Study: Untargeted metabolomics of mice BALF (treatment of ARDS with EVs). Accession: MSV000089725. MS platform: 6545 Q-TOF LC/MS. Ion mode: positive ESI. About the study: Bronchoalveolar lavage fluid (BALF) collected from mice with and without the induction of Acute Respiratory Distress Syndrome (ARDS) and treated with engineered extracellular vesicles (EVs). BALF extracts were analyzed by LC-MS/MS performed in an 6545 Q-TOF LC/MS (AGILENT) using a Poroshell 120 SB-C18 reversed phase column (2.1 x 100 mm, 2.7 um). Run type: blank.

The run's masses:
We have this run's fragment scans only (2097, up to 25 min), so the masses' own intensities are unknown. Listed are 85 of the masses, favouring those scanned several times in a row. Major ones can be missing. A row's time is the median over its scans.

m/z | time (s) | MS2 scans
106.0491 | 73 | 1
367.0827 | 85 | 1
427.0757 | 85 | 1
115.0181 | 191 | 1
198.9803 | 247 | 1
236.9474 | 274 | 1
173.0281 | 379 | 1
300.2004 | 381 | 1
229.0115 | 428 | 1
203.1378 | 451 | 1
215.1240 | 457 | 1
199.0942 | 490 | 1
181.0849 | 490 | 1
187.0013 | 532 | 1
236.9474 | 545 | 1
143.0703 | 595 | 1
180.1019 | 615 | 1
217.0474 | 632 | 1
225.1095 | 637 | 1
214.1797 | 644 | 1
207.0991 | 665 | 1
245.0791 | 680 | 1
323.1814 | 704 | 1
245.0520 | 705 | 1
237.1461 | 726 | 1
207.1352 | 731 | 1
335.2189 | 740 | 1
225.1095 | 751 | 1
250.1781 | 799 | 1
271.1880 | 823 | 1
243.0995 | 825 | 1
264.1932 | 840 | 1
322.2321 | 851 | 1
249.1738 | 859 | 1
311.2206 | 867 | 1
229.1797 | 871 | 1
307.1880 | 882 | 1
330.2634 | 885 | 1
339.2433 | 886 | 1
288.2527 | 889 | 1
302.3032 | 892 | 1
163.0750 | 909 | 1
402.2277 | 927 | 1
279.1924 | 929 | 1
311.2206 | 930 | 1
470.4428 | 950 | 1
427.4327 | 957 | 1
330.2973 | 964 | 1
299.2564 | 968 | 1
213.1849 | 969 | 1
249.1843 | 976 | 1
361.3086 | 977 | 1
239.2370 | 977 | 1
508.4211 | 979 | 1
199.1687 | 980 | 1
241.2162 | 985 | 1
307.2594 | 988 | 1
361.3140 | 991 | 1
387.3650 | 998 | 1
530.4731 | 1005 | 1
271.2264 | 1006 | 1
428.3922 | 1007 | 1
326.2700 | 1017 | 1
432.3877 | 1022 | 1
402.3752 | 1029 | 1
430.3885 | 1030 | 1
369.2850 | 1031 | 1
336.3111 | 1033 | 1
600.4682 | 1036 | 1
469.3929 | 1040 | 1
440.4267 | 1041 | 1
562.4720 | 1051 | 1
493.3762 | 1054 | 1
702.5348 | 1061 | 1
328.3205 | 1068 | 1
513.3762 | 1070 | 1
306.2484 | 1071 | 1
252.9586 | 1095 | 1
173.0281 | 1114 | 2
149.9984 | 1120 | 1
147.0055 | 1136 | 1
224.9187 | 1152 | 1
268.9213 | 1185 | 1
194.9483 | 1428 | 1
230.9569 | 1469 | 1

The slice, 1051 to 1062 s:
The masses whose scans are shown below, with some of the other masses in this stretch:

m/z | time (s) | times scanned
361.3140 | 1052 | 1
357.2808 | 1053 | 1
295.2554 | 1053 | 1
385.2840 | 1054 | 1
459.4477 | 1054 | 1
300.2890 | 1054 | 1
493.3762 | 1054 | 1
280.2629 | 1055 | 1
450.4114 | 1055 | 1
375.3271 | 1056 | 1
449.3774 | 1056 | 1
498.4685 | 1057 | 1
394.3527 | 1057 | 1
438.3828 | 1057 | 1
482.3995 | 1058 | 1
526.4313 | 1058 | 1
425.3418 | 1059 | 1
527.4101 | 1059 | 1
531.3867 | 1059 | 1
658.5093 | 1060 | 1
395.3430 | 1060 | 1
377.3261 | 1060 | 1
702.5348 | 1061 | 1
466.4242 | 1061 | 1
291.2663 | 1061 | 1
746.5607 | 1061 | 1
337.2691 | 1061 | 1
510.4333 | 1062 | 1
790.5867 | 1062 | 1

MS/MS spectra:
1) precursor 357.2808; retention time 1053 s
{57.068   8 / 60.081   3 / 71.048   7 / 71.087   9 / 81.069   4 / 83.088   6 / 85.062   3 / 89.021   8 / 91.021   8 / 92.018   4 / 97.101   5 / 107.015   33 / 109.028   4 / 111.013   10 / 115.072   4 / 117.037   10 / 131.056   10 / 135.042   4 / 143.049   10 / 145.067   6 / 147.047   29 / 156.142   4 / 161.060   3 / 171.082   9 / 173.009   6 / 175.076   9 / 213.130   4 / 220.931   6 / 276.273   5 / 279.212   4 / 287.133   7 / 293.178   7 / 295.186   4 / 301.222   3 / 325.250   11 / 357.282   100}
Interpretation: Small ions: 97.101 C7H13+, 60.081 C3H10N+. No confident formula. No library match.

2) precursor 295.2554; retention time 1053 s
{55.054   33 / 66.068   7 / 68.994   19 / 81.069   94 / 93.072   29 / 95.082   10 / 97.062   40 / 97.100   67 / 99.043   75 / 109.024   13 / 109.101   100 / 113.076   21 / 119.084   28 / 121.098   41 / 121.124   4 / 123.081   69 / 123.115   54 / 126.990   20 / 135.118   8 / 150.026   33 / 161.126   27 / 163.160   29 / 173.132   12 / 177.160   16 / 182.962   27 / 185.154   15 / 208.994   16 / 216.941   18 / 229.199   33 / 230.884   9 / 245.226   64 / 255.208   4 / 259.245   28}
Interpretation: Small ions: 55.054 C4H7+. No confident formula. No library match.

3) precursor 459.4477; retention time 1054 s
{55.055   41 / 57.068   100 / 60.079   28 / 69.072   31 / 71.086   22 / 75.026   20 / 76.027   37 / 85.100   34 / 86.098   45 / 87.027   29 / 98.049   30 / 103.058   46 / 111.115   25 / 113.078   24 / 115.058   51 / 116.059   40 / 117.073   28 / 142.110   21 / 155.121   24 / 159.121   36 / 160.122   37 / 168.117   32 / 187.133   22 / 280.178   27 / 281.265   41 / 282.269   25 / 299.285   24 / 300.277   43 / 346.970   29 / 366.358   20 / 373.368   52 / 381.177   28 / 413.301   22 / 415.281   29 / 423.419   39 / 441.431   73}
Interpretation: Small ions: 85.100 C6H13+, 71.086 C5H11+, 55.055 C4H7+. No confident formula. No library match.

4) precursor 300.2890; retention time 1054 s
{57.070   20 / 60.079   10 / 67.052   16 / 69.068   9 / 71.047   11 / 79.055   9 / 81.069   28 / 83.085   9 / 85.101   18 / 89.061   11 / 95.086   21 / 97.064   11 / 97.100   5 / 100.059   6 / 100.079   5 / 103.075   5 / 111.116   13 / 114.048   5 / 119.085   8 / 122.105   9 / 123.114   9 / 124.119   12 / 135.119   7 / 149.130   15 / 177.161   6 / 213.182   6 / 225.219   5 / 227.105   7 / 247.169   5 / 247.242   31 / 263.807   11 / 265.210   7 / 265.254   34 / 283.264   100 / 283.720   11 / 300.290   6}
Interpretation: Ion formula C18H38NO2+; adduct and structure open.
Peaks: 57.070 = C4H9+; 79.055 = C6H7+; 81.069 = C6H9+; 83.085 = C6H11+; 85.101 = C6H13+; 95.086 = C7H11+; 97.064 = C6H9O+; 97.100 = C7H13+; 103.075 = C5H11O2+; 111.116 = C8H15+; 119.085 = C9H11+; 247.242 = C18H31+ (2 H2O + NH3 lost); 265.254 = C18H33O+ (H2O + NH3 lost); 283.264 = C18H35O2+ (NH3 lost); 300.290 = C18H38NO2+ (precursor)

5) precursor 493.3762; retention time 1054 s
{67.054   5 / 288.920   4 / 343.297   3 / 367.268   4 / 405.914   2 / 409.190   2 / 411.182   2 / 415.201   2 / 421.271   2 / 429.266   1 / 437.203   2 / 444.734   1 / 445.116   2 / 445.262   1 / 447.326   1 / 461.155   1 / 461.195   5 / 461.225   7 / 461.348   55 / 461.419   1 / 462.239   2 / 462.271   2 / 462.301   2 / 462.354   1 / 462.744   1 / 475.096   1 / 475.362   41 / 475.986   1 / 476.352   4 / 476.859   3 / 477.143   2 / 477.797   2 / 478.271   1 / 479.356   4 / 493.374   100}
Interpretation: Mass differences fit H2O to 475.362, CH4O to 461.348. Tentative formulas, best first: C26H53O8+ 0.57; C27H49N4O4+ 0.39. If right, neutral C26H52O8, [M+H]+. Assuming C26H53O8+: fragments: 479.356 C25H51O8+, 475.362 C26H51O7+, 461.348 C25H49O7+, 367.268 C18H39O7+, 67.054 C5H7+. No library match.

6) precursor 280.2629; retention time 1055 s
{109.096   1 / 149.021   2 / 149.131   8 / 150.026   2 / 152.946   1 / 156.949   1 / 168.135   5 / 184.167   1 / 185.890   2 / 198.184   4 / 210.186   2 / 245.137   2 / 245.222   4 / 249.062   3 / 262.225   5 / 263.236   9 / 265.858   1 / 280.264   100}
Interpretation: Best ion formula, uncertain: C18H34NO+.

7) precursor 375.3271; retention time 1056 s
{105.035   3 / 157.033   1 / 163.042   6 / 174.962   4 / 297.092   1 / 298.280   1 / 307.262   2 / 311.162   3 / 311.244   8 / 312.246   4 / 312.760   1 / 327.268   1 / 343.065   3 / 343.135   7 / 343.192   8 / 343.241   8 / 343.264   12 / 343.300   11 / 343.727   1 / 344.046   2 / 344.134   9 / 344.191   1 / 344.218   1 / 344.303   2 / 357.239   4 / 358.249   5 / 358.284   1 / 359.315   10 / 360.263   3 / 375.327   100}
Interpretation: Mass differences fit CH4O to 343.300, C5H8 to 307.262. No confident formula. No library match.

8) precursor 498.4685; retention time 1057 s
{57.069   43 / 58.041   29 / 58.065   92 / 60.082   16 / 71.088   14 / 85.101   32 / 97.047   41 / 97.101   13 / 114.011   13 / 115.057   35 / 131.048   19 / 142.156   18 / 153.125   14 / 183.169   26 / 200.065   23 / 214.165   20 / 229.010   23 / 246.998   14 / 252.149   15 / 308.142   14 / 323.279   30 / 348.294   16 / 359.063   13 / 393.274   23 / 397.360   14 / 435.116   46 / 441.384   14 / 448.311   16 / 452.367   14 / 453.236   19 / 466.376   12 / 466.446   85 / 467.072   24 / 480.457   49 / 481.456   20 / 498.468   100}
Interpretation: Mass differences fit H2O to 480.457. Small ions: 97.101 C7H13+, 85.101 C6H13+, 60.082 C3H10N+, 58.065 C3H8N+. No confident formula. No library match.

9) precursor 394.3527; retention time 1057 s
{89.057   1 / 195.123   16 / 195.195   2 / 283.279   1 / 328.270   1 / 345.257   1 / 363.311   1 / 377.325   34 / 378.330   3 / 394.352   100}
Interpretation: Ion C21H48NO5+, likely [M+NH4]+ of C21H44O5; structure open. Class: Organooxygen compounds.
Peaks: 195.123 = C8H19O5+; 377.325 = C21H45O5+ (NH3 lost); 394.352 = C21H48NO5+ (precursor)
Chance of each structure for C21H44O5 [M+NH4]+: 0.25 2-[2-[2-(2-tridecoxyethoxy)ethoxy]ethoxy]ethanol, CCCCCCCCCCCCCOCCOCCOCCOCCO; 0.03 2-[2-[2-[2-(11-methyldodecoxy)ethoxy]ethoxy]ethoxy]ethanol, CC(C)CCCCCCCCCCOCCOCCOCCOCCO; 0.72 none of these

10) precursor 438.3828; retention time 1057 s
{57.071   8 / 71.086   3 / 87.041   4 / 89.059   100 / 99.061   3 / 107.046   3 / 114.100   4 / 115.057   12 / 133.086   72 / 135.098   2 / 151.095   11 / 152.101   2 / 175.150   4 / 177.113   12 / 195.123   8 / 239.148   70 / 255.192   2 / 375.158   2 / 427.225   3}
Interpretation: Ion C23H52NO6+, likely [M+NH4]+ of C23H48O6; structure open. Class: Organooxygen compounds.
Peaks: 57.071 = C4H9+; 195.123 = C8H19O5+; 239.148 = C10H23O6+
Chance of each structure for C23H48O6 [M+NH4]+: 0.13 2-[2-[2-[2-(2-tridecoxyethoxy)ethoxy]ethoxy]ethoxy]ethanol, CCCCCCCCCCCCCOCCOCCOCCOCCOCCO; 0.08 CCCCCCCCCCCC(C)OCCOCCOCCOCCOCCO (in silico); 0.03 CCCCCCCC(CCCCC)OCCOCCOCCOCCOCCO; 0.76 none of these

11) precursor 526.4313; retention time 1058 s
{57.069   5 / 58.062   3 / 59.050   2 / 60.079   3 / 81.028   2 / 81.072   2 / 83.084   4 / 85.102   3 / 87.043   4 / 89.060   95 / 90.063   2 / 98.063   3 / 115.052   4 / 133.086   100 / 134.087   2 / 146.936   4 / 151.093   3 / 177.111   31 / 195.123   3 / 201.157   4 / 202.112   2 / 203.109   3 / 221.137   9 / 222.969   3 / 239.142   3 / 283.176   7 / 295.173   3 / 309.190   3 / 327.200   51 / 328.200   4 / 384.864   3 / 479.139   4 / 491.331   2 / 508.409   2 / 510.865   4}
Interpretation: Ion C27H60NO8+, likely [M+NH4]+ of C27H56O8; structure open. Class: Organooxygen compounds.
Peaks: 57.069 = C4H9+; 283.176 = C12H27O7+; 327.200 = C14H31O8+
Chance of each structure for C27H56O8 [M+NH4]+: 0.19 CCCCCCCCCCCCCOCCOCCOCCOCCOCCOCCOCCO; 0.10 CCCCCCCCCCCC(C)OCCOCCOCCOCCOCCOCCOCCO (in silico); 0.71 none of these

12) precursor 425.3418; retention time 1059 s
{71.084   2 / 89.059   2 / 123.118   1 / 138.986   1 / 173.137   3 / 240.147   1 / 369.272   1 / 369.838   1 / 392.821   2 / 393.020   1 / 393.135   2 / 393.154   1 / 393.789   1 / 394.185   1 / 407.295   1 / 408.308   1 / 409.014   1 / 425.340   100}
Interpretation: Small ions: 123.118 C9H15+, 89.059 C4H9O2+, 71.084 C5H11+. Possible markers: 89.059 (polyethylene glycol unit). No confident formula. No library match.

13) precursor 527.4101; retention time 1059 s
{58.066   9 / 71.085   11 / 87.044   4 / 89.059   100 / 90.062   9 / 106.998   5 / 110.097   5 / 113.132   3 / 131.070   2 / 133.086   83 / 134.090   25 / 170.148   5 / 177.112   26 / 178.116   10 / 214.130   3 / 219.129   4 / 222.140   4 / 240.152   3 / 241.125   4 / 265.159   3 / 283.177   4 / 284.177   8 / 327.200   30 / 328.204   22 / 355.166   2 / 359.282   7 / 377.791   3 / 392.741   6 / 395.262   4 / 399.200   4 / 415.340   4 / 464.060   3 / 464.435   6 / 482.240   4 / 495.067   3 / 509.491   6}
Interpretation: Small ions: 89.059 C4H9O2+, 71.085 C5H11+, 58.066 C3H8N+. Possible markers: 89.059 (polyethylene glycol unit). No confident formula. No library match.

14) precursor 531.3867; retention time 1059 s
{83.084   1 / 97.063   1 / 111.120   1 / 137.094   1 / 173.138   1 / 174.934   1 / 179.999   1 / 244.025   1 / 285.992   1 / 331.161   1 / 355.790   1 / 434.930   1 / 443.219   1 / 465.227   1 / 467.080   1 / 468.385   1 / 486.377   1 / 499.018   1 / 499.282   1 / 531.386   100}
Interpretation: Comes out with scan 11, and the two masses fit one molecule, C27H56O8, as [M+NH4]+ there and [M+Na]+ here. The ion is then C27H56NaO8+.

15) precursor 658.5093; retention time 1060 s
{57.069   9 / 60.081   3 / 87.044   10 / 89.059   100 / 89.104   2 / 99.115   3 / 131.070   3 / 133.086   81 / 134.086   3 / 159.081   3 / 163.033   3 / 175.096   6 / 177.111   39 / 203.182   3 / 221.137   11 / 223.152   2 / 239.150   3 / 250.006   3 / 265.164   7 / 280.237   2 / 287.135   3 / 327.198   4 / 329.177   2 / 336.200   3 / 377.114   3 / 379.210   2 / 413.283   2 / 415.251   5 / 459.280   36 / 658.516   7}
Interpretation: Ion C33H72NO11+, likely [M+NH4]+ of C33H68O11; structure open. Class: Organooxygen compounds.
Peaks: 57.069 = C4H9+; 87.044 = C4H7O2+; 89.059 = C4H9O2+; 133.086 = C6H13O3+; 175.096 = C8H15O4+; 177.111 = C8H17O4+; 265.164 = C12H25O6+; 459.280 = C20H43O11+; 658.516 = C33H72NO11+ (precursor)
Chance of each structure for C33H68O11 [M+NH4]+: 0.22 C13-Alcohol-10-ethoxylate, CCCCCCCCCCCCCOCCOCCOCCOCCOCCOCCOCCOCCOCCOCCO; 0.20 CCCCCCCCCCCC(C)OCCOCCOCCOCCOCCOCCOCCOCCOCCOCCO; 0.05 CC(C)CCCCCCCCCCOCCOCCOCCOCCOCCOCCOCCOCCOCCOCCO; 0.53 none of these

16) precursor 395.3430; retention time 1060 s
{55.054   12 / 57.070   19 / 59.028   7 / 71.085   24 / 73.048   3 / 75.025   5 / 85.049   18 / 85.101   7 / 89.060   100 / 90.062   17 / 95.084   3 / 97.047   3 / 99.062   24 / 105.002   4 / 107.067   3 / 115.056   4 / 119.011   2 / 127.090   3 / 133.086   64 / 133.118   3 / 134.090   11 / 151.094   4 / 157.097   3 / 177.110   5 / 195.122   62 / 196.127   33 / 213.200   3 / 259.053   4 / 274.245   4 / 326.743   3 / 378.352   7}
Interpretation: Small ions: 89.060 C4H9O2+, 85.101 C6H13+, 71.085 C5H11+, 57.070 C4H9+, 55.054 C4H7+. Possible markers: 89.060 (polyethylene glycol unit). No confident formula. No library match.

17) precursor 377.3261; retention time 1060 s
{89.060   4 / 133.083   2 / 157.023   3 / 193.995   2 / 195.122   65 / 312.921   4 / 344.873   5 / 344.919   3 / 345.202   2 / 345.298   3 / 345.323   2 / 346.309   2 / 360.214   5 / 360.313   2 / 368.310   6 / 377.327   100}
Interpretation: Elutes with scan 9, and together they fit one molecule, C21H44O5, as [M+NH4]+ there and [M+H]+ here. The ion is then C21H45O5+.
Peaks: 195.122 = C8H19O5+; 345.298 = C20H41O4+ (CH4O lost); 377.327 = C21H45O5+ (precursor)
Chance of each structure for C21H44O5 [M+H]+: 0.31 2-[2-[2-(2-tridecoxyethoxy)ethoxy]ethoxy]ethanol, CCCCCCCCCCCCCOCCOCCOCCOCCO; 0.69 none of these

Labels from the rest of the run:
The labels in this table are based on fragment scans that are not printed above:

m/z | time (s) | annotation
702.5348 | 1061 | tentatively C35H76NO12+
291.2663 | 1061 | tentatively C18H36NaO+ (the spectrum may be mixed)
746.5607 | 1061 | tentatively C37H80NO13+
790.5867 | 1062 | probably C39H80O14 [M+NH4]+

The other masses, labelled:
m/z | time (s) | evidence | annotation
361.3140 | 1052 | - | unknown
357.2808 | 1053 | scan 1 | unknown
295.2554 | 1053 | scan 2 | unknown
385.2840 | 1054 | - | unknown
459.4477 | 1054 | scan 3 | unknown
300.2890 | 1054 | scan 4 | C18H38NO2+
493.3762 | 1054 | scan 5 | unknown
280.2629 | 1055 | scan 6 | tentatively C18H34NO+
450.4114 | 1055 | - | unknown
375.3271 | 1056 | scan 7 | unknown
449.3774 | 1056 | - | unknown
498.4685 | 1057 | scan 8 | unknown
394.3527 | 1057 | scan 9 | probably C21H44O5 [M+NH4]+
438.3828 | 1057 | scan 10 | probably C23H48O6 [M+NH4]+
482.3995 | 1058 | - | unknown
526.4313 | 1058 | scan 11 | probably C27H56O8 [M+NH4]+
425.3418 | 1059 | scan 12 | unknown
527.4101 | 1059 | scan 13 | unknown
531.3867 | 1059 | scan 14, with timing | probably [M+Na]+ of the molecule that gives 526.4313 (C27H56O8)
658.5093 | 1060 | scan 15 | probably C33H68O11 [M+NH4]+
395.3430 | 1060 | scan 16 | unknown
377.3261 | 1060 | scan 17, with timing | probably [M+H]+ of the molecule that gives 394.3527 (C21H44O5)
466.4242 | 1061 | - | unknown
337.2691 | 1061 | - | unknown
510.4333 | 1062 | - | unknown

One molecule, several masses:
- At 1057 s, 2 masses probably come from one molecule, C21H44O5: 394.3527 [M+NH4]+ and 377.3261 [M+H]+.
- At 1058 s, 2 masses probably come from one molecule, C27H56O8: 526.4313 [M+NH4]+ and 531.3867 [M+Na]+.